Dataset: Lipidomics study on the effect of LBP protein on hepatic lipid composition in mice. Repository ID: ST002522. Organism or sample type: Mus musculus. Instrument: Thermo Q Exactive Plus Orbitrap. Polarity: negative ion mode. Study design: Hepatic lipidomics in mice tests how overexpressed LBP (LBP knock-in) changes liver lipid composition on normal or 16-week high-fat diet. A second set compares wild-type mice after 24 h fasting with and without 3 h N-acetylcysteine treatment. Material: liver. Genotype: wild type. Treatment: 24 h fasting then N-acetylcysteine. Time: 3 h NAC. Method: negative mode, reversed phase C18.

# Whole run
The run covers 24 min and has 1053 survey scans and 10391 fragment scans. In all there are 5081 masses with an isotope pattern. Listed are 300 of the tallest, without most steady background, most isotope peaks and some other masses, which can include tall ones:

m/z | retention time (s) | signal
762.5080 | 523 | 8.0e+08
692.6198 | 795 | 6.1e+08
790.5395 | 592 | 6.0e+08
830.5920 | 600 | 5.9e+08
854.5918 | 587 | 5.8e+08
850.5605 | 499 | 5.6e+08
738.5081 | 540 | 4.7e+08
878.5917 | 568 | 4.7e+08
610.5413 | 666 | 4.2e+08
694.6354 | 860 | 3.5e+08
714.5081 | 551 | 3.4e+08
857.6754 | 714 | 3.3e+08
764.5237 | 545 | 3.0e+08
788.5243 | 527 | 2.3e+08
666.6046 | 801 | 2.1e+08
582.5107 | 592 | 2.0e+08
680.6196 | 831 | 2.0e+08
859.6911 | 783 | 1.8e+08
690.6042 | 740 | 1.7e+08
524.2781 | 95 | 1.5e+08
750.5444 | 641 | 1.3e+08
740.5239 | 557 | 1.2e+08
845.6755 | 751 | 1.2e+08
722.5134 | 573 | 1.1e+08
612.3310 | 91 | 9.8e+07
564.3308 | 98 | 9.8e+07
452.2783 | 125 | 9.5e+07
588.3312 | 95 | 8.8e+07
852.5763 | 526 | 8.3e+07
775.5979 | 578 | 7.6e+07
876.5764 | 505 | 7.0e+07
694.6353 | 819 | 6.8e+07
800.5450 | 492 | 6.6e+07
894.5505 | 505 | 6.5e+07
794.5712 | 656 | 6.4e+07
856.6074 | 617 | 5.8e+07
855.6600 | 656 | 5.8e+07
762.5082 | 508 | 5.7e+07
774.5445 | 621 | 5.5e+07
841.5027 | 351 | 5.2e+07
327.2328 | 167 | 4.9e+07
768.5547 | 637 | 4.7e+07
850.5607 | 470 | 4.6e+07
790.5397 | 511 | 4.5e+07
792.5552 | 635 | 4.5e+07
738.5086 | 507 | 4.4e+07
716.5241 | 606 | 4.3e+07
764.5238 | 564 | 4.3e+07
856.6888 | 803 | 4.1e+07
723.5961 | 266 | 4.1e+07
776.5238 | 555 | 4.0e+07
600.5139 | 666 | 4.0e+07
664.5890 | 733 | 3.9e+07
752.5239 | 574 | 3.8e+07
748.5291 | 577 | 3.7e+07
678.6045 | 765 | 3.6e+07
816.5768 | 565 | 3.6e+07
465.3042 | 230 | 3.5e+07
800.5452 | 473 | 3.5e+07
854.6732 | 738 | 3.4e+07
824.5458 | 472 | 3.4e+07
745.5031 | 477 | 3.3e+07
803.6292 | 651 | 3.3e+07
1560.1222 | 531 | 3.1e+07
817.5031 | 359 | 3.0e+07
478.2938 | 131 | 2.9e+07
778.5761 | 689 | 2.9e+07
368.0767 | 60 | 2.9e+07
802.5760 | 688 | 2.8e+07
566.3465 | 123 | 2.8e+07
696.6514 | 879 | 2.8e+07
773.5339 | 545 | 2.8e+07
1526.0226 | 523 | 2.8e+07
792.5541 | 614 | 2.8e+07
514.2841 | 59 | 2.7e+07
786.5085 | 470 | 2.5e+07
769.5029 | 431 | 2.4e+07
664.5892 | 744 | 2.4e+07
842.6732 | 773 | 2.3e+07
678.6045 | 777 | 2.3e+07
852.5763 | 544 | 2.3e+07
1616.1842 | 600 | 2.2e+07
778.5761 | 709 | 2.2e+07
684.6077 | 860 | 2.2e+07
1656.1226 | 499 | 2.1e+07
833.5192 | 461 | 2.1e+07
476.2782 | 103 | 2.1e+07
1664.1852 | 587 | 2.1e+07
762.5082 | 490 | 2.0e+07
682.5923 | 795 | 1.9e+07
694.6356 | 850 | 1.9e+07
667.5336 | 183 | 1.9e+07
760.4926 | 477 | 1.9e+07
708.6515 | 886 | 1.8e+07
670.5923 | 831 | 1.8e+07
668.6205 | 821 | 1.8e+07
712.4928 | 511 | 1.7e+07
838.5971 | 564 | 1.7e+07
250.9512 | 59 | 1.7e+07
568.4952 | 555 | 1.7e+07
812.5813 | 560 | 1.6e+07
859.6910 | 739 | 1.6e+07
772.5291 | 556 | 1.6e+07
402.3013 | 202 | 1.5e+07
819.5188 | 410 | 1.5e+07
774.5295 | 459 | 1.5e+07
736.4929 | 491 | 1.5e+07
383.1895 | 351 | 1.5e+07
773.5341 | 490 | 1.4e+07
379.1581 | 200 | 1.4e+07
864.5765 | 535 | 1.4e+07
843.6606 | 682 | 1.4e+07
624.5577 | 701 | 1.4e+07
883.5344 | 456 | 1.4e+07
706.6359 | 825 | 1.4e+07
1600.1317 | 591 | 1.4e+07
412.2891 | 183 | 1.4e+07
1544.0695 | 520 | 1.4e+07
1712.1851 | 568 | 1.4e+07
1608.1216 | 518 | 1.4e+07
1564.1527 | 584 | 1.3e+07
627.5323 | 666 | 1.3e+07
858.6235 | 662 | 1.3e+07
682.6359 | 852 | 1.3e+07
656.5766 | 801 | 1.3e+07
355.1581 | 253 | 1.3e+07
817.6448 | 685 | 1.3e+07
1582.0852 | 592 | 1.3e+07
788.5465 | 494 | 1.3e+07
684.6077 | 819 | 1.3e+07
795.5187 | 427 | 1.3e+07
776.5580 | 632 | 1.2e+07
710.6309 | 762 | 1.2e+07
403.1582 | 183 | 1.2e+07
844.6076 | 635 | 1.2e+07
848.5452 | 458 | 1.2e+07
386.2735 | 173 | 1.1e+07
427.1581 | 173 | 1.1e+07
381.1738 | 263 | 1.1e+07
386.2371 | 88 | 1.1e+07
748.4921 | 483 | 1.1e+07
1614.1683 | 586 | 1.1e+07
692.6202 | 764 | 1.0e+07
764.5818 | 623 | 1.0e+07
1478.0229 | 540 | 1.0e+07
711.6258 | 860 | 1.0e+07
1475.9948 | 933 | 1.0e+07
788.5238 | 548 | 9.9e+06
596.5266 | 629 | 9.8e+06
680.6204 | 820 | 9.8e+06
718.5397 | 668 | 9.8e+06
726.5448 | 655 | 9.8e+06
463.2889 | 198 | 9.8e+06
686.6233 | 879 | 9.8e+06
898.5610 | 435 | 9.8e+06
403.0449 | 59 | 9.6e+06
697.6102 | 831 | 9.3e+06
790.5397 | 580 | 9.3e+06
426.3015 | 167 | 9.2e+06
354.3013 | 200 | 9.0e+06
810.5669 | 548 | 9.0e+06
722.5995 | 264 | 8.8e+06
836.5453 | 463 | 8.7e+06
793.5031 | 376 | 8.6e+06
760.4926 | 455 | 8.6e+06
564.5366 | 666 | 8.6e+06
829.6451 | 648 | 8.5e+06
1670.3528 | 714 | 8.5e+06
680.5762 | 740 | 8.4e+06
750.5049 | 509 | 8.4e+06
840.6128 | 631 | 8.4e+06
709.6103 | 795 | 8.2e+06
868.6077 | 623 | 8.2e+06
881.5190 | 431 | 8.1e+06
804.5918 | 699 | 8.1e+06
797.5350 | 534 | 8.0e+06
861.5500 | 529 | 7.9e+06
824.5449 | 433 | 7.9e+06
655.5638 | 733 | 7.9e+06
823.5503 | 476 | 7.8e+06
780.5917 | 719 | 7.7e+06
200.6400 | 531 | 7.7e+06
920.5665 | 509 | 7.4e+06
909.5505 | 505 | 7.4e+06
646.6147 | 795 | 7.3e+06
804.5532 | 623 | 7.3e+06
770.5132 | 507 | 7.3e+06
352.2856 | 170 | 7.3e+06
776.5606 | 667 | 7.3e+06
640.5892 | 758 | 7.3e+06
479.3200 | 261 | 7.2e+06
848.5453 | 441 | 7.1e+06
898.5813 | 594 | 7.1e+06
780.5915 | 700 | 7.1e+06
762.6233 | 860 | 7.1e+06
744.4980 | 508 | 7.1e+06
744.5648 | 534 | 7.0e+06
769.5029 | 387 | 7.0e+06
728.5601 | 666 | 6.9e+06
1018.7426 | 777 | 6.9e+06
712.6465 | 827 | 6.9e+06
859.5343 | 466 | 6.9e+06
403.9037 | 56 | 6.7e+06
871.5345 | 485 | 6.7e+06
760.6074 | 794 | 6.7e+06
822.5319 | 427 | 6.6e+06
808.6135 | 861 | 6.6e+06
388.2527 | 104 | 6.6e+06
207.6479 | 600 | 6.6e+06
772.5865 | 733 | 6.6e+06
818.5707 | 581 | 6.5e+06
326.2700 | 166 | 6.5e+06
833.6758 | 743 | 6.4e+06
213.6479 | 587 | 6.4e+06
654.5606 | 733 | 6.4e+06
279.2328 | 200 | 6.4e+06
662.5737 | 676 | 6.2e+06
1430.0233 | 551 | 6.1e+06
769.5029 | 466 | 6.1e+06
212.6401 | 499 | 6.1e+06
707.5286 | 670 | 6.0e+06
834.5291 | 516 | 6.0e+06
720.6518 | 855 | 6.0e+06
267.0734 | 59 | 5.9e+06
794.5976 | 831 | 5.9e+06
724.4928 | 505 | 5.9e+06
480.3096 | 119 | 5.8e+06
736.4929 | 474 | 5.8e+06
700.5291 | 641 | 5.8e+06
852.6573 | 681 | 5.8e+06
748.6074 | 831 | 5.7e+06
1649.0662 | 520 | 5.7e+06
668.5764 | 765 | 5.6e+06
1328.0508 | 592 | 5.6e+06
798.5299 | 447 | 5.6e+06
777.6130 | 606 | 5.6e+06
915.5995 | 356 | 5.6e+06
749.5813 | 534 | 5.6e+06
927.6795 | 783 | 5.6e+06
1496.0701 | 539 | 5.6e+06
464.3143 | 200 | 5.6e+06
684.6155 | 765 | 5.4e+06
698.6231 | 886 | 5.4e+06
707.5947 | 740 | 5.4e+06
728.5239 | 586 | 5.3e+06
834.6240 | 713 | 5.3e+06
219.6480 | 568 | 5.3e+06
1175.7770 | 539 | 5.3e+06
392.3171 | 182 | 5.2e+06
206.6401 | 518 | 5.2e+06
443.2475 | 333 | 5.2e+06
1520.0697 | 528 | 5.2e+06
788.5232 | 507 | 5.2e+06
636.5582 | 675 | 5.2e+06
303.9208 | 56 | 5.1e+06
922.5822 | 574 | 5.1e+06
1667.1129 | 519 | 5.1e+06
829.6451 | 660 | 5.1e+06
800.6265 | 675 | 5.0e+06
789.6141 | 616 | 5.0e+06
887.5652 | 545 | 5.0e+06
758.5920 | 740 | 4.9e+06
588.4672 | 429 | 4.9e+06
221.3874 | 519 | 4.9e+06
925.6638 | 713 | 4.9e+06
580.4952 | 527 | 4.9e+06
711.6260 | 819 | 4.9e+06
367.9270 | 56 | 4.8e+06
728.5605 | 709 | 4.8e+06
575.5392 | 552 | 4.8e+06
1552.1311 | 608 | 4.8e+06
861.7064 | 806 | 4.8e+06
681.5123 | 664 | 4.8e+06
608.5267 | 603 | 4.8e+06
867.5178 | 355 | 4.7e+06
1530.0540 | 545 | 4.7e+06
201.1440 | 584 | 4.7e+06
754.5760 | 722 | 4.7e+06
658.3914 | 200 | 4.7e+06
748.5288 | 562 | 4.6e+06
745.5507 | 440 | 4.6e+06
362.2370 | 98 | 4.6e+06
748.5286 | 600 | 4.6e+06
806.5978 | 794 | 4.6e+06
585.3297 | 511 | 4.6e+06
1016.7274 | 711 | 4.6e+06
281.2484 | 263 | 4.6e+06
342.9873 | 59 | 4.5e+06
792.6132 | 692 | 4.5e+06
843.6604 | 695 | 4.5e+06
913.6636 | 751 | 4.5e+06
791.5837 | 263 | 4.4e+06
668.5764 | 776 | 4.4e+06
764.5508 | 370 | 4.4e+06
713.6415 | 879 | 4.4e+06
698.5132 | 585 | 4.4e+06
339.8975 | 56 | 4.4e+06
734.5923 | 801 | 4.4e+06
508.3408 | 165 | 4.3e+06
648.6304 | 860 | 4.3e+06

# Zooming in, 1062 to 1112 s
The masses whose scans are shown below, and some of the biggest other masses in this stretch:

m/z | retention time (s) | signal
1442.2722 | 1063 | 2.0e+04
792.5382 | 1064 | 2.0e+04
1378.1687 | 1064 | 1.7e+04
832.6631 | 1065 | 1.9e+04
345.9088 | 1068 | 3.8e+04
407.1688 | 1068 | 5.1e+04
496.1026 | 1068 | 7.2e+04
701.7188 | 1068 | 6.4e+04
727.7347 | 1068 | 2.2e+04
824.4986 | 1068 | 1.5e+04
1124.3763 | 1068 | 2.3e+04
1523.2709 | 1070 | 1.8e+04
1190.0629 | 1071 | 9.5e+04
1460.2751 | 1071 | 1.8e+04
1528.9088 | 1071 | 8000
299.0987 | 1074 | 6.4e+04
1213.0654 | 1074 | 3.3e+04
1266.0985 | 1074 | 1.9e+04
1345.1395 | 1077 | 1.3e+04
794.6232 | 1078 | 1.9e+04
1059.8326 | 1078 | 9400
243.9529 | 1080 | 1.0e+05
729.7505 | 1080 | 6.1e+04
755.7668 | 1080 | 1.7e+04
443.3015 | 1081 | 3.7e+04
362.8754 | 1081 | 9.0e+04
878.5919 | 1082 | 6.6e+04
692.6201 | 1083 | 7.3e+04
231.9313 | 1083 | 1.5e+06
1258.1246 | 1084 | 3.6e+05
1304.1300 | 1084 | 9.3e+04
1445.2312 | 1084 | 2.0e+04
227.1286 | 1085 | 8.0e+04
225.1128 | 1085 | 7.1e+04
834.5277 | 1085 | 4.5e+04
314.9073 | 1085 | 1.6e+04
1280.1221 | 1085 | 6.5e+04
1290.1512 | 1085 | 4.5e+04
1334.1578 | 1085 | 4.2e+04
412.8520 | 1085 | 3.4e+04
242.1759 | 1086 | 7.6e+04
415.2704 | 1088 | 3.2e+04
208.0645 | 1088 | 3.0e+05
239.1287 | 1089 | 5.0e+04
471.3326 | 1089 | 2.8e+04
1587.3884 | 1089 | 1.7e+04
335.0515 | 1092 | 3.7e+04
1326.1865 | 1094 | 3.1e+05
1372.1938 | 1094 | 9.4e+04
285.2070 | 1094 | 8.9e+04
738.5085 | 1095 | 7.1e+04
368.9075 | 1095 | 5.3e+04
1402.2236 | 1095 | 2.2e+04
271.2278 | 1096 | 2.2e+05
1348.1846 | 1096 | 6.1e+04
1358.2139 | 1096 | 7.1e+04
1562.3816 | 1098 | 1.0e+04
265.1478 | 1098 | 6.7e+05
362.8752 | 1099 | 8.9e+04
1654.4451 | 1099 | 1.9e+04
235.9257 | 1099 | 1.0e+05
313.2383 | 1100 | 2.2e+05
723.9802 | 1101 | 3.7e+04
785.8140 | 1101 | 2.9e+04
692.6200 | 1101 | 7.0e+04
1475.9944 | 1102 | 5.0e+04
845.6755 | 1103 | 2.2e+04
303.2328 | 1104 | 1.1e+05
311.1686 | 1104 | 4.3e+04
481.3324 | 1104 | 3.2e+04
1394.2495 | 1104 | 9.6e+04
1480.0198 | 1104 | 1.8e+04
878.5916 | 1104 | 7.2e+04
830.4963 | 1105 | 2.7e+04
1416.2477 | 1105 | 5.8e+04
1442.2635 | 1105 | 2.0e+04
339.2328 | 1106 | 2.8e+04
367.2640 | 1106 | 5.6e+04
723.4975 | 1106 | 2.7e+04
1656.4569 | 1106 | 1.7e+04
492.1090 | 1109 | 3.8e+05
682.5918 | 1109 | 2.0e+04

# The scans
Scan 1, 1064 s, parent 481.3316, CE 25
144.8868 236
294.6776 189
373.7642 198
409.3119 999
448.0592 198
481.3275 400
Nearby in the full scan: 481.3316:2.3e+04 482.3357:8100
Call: Best ion formula, uncertain: C31H45O4-. This scan alone may not settle the call.
Peaks:
  409.3119: C28H41O2-
  481.3275: C31H45O4- (precursor)

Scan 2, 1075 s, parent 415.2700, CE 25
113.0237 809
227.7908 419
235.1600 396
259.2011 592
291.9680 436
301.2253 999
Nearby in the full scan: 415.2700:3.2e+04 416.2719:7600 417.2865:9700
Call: Best ion formula, uncertain: C22H39O7-. This scan alone may not settle the call. Some main peaks are unassigned, so the spectrum may be mixed.

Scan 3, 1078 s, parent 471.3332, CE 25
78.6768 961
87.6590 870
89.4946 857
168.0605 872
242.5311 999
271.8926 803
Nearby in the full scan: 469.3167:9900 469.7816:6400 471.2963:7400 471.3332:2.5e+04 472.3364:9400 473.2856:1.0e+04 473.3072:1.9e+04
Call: Composition C26H47O7-; not identified further. This scan alone may not settle the call. Some main peaks are unassigned, so the spectrum may be mixed.

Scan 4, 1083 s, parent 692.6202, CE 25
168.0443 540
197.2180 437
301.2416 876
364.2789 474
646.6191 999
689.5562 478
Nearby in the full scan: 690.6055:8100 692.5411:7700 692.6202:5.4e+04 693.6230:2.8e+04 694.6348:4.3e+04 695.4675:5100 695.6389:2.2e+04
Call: Best ion formula, uncertain: C43H82NO5-.

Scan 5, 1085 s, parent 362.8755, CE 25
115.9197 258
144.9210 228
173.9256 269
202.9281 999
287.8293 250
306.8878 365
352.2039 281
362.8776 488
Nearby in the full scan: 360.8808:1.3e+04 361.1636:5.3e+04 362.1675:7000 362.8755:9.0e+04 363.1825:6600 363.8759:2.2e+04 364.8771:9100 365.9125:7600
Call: Likely inorganic or metal-containing ion.

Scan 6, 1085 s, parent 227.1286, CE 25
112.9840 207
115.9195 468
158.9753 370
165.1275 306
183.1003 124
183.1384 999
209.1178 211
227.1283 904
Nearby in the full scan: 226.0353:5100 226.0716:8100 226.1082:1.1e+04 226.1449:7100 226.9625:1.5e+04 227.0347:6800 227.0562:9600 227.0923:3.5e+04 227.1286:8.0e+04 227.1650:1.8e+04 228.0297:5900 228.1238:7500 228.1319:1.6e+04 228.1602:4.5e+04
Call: A weak lead: FA 12:2;O2, C12H20O4, [M-H]-. The spectrum may be mixed.
Peaks:
  165.1275: C11H17O-
  183.1384: C11H19O2-
  209.1178: C12H17O3-
  227.1283: C12H19O4- (precursor)

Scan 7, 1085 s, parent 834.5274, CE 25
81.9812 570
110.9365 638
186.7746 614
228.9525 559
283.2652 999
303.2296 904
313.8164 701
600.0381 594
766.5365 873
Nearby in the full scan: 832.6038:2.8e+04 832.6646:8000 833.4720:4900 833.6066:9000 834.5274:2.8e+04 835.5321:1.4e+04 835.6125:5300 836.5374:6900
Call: Composition C46H77NO10P-; not identified further. This scan alone may not settle the call. Some main peaks are unassigned, so the spectrum may be mixed.

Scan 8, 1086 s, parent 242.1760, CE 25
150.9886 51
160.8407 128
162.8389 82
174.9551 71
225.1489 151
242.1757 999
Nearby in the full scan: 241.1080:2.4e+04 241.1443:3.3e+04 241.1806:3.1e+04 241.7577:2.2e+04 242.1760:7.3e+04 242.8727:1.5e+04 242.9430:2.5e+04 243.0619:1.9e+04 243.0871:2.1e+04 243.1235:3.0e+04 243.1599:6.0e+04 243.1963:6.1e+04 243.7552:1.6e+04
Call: Best ion formula, uncertain: C13H24NO3-.

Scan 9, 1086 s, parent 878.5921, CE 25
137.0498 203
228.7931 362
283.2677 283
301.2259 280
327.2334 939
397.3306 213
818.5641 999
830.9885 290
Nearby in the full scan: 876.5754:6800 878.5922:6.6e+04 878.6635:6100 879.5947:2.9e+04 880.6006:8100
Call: Composition C49H85NO10P-; not identified further. This scan alone may not settle the call.

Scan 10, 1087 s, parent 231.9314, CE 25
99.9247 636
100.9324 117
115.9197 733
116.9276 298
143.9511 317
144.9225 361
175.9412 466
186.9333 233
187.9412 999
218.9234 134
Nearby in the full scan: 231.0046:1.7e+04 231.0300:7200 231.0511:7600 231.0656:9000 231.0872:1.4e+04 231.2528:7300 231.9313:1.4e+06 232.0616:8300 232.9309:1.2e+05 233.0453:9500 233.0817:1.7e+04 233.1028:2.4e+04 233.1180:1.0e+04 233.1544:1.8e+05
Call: Likely inorganic or metal-containing ion.

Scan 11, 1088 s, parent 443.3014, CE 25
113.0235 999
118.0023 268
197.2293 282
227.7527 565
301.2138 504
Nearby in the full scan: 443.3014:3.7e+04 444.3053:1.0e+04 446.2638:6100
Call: Best ion formula, uncertain: C24H43O7-. This scan alone may not settle the call. Some main peaks are unassigned, so the spectrum may be mixed.

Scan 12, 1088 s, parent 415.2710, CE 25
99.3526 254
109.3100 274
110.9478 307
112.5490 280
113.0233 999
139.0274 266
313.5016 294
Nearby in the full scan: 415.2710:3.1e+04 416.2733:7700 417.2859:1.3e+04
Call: Best ion formula, uncertain: C22H39O7-. This scan alone may not settle the call. Some main peaks are unassigned, so the spectrum may be mixed.

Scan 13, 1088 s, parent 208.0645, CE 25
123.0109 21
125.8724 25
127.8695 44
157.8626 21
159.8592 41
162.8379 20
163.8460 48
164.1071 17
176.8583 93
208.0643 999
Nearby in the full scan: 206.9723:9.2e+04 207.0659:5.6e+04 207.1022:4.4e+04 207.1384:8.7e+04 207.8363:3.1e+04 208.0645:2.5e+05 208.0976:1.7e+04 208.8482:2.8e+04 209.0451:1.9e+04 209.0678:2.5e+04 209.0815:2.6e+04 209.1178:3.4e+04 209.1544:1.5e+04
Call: Likely inorganic or metal-containing ion.

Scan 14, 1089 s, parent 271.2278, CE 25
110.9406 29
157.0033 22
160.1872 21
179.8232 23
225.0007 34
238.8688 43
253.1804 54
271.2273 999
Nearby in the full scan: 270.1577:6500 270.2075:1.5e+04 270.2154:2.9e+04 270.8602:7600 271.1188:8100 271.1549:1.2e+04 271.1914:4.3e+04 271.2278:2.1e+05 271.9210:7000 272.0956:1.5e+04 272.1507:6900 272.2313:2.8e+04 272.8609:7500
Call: Composition C16H31O3-; not identified further. This scan alone may not settle the call.

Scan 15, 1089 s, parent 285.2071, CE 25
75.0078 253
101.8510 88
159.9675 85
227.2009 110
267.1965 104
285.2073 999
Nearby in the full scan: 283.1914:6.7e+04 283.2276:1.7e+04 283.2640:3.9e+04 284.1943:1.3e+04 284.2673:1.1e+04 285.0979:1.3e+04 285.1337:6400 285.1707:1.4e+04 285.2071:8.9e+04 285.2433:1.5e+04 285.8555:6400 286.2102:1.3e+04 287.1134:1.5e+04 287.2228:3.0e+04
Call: Ion C16H29O4-, likely [M-H]- of C16H30O4; structure open.
Structure candidates for C16H30O4 [M-H]-, most likely first:
  2-tetradecanoyloxyacetic acid, CCCCCCCCCCCCCC(=O)OCC(=O)O 0.35
  something else 0.65
Peaks:
  75.0078: C2H3O3-
  227.2009: C14H27O2-
  267.1965: C16H27O3-
  285.2073: C16H29O4- (precursor)

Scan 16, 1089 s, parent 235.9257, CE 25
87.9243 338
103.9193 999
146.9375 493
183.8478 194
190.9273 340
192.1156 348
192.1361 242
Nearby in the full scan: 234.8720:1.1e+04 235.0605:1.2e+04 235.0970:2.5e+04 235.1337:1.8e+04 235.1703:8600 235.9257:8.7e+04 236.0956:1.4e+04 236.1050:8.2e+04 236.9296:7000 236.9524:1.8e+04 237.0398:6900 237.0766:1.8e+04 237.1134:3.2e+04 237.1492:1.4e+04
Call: Likely inorganic or metal-containing ion. The spectrum may be mixed.

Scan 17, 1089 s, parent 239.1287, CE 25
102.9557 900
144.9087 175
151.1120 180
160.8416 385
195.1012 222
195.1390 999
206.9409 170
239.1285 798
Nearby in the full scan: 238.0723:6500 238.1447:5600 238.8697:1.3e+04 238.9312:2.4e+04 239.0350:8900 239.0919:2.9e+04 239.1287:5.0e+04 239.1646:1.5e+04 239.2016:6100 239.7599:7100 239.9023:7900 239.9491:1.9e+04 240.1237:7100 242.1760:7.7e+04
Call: Best ion formula, uncertain: C13H19O4-. The call may need more than this one scan. The spectrum may be mixed.

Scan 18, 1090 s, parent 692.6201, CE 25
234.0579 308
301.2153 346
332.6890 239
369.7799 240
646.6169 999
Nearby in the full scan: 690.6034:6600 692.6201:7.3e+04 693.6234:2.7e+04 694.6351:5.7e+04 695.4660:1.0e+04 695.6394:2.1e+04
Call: Composition C43H82NO5-; not identified further.

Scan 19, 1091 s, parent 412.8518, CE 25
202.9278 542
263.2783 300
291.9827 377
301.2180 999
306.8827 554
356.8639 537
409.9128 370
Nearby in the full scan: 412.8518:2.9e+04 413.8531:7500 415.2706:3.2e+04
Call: Likely inorganic or metal-containing ion.

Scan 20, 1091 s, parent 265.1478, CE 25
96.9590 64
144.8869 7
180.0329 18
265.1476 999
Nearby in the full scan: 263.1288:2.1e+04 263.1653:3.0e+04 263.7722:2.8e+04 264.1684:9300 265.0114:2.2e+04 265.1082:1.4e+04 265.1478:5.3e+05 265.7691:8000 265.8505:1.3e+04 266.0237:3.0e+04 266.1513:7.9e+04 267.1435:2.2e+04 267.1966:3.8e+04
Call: Best ion formula, uncertain: C12H25O4S-.

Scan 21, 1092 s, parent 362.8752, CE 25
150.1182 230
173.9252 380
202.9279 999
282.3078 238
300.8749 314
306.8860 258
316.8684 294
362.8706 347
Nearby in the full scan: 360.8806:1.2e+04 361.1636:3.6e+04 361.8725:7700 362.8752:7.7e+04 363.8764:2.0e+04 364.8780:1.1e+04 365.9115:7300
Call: Likely inorganic or metal-containing ion.

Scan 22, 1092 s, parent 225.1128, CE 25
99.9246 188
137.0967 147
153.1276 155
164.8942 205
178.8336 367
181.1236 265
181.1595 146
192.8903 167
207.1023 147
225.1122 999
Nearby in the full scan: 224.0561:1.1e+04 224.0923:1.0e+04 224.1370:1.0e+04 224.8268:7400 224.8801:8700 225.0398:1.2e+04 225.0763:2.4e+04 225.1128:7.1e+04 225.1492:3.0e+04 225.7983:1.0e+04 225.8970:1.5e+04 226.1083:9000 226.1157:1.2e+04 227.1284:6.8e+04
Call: Losses from the precursor: H2O to 207.1023, CO2 to 181.1236. The spectrum may be mixed.

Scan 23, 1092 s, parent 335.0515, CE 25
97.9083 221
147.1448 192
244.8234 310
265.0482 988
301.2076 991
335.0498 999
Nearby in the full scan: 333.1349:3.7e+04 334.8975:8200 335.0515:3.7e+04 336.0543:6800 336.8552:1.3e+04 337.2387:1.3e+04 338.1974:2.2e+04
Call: Composition C15H9F6O2-; not identified further.

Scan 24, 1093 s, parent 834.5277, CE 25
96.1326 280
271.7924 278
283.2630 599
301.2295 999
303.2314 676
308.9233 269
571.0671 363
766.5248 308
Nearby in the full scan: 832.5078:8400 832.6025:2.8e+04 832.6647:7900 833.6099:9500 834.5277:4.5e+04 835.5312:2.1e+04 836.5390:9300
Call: Best ion formula, uncertain: C46H77NO10P-. This scan alone may not settle the call.

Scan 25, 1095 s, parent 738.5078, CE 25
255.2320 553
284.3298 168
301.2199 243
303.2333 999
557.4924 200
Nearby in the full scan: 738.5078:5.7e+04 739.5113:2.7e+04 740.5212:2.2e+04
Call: Probably PE 36:4, C41H74NO8P, as [M-H]-.
Peaks:
  255.2320: C16H31O2-
  303.2333: C20H31O2-
  557.4924: C37H65O3-

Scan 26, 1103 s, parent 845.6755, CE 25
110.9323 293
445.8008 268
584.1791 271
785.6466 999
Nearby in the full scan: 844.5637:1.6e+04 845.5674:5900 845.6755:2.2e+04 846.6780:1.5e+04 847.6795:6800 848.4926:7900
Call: Best ion formula, uncertain: C47H94N2O8P-.

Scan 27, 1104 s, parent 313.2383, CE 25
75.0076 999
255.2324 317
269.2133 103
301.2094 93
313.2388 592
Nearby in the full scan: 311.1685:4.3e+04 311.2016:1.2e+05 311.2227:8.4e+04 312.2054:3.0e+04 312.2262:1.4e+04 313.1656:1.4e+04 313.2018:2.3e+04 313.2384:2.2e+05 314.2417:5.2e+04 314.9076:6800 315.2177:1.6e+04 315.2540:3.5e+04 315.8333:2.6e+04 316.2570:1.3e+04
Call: Ion C18H33O4-, likely [M-H]- of C18H34O4; structure open.

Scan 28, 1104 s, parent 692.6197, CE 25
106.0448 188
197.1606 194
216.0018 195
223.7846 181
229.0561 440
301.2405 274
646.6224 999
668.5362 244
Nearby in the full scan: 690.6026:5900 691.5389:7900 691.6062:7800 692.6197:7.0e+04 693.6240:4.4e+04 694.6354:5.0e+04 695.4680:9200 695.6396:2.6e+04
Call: Best ion formula, uncertain: C43H82NO5-. Some main peaks are unassigned, so the spectrum may be mixed.

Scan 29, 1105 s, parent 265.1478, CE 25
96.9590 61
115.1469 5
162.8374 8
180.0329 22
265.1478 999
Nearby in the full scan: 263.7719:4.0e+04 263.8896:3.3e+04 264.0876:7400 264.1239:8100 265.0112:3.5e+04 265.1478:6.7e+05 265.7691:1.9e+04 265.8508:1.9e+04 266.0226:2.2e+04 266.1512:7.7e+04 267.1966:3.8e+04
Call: Best ion formula, uncertain: C12H25O4S-.
Peaks:
  96.9590: HO4S-
  265.1478: C12H25O4S- (precursor)

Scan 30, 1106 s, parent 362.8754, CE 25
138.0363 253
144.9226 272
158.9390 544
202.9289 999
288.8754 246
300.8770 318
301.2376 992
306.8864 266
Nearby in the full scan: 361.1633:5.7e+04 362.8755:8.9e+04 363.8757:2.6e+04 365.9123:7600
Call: Likely inorganic or metal-containing ion.

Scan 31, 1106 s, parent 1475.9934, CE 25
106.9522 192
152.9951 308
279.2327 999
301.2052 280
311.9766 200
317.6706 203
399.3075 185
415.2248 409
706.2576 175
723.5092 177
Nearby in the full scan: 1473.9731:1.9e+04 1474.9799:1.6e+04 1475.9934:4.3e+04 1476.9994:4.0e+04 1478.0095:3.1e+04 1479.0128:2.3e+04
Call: Best ion formula, uncertain: C83H145O17P2-. This scan alone may not settle the call.
Peaks:
  152.9951: C3H6O5P-
  279.2327: C18H31O2-
  415.2248: C21H36O6P-

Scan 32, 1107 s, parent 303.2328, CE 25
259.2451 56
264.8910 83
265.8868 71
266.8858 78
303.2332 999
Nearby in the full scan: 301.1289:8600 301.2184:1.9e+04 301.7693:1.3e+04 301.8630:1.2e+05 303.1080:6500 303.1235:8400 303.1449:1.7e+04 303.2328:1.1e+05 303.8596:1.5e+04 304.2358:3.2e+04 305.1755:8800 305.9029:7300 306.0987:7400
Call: Composition C20H31O2-; not identified further. This scan alone may not settle the call.

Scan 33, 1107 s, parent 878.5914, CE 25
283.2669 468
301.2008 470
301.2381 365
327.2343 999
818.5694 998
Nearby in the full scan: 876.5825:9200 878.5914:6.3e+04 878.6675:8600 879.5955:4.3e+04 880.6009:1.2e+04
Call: Composition C49H85NO10P-; not identified further. Likely class: Glycerophospholipids.
Peaks:
  301.2008: C16H29O5-
  301.2381: C17H33O4-
  818.5694: C47H81NO8P-

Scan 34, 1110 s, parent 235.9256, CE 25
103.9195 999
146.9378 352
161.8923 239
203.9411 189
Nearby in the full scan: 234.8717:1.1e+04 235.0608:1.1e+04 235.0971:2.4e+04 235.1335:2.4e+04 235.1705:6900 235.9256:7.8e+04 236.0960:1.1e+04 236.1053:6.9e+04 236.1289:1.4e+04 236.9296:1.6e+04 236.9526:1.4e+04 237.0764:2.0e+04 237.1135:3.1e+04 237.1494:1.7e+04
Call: Likely inorganic or metal-containing ion. The spectrum may be mixed.

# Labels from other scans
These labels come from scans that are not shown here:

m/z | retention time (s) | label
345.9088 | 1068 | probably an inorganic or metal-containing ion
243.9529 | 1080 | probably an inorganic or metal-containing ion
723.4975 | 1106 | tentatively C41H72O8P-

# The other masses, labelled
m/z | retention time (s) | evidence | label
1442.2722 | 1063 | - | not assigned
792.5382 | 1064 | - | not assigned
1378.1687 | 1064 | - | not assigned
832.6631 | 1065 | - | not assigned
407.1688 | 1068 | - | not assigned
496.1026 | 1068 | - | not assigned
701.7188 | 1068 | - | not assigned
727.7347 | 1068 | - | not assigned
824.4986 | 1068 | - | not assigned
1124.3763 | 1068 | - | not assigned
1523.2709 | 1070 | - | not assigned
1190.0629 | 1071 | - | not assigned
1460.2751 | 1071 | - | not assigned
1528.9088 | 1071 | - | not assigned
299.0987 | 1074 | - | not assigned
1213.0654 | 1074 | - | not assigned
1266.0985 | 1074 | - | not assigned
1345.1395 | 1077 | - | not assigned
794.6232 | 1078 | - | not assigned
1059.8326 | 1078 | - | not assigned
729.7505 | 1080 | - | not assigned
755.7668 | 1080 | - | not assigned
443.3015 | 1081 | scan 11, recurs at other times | tentatively C24H43O7- (the spectrum may be mixed) (perhaps background, or a peak's tail)
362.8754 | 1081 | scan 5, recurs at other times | probably an inorganic or metal-containing ion (perhaps background, or a peak's tail)
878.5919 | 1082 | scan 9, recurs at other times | probably C49H85NO10P- (perhaps background, or a peak's tail)
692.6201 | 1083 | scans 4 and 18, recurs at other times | tentatively C43H82NO5- (perhaps background, or a peak's tail)
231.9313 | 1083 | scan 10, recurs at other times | probably an inorganic or metal-containing ion (perhaps background, or a peak's tail)
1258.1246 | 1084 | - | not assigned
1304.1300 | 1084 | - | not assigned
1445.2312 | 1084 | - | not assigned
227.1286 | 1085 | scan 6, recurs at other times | tentatively FA 12:2;O2, C12H20O4 [M-H]- (the spectrum may be mixed) (perhaps background, or a peak's tail)
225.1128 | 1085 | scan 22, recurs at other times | not assigned (perhaps background, or a peak's tail)
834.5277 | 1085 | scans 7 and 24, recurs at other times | probably C46H77NO10P- (the spectrum may be mixed) (perhaps background, or a peak's tail)
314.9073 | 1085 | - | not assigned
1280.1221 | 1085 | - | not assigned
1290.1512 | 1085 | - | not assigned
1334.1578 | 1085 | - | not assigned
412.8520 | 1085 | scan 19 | probably an inorganic or metal-containing ion
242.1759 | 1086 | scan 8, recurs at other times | tentatively C13H24NO3- (perhaps background, or a peak's tail)
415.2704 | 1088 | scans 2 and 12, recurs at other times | tentatively C22H39O7- (the spectrum may be mixed) (perhaps background, or a peak's tail)
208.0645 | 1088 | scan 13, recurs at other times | probably an inorganic or metal-containing ion (perhaps background, or a peak's tail)
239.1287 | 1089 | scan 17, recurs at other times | tentatively C13H19O4- (the spectrum may be mixed) (perhaps background, or a peak's tail)
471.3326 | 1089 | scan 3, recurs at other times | probably C26H47O7- (the spectrum may be mixed) (perhaps background, or a peak's tail)
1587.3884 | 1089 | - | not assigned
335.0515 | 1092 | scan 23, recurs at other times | probably C15H9F6O2- (perhaps background, or a peak's tail)
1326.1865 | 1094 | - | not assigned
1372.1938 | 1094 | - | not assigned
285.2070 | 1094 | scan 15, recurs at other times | probably C16H30O4 [M-H]- (perhaps background, or a peak's tail)
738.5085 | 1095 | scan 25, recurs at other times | likely PE 36:4, C41H74NO8P [M-H]- (perhaps background, or a peak's tail)
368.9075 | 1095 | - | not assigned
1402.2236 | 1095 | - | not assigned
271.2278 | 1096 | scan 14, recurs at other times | probably C16H31O3- (perhaps background, or a peak's tail)
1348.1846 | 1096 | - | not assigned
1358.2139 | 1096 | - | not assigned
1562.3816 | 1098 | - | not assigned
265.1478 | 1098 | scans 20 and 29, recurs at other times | tentatively C12H25O4S- (perhaps background, or a peak's tail)
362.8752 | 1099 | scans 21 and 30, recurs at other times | probably an inorganic or metal-containing ion (perhaps background, or a peak's tail)
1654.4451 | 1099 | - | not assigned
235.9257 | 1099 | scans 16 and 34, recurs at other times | probably an inorganic or metal-containing ion (perhaps background, or a peak's tail)
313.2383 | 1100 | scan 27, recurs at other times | probably C18H34O4 [M-H]- (perhaps background, or a peak's tail)
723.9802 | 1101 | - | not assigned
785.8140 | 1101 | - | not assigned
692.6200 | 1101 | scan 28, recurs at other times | tentatively C43H82NO5- (the spectrum may be mixed) (perhaps background, or a peak's tail)
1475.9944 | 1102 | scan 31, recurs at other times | tentatively C83H145O17P2- (perhaps background, or a peak's tail)
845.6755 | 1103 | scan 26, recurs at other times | tentatively C47H94N2O8P- (perhaps background, or a peak's tail)
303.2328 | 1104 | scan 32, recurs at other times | probably C20H31O2- (perhaps background, or a peak's tail)
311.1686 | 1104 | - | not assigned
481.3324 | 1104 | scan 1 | tentatively C31H45O4-
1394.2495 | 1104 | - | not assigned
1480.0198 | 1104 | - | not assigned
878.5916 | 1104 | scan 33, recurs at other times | C49H85NO10P- (perhaps background, or a peak's tail)
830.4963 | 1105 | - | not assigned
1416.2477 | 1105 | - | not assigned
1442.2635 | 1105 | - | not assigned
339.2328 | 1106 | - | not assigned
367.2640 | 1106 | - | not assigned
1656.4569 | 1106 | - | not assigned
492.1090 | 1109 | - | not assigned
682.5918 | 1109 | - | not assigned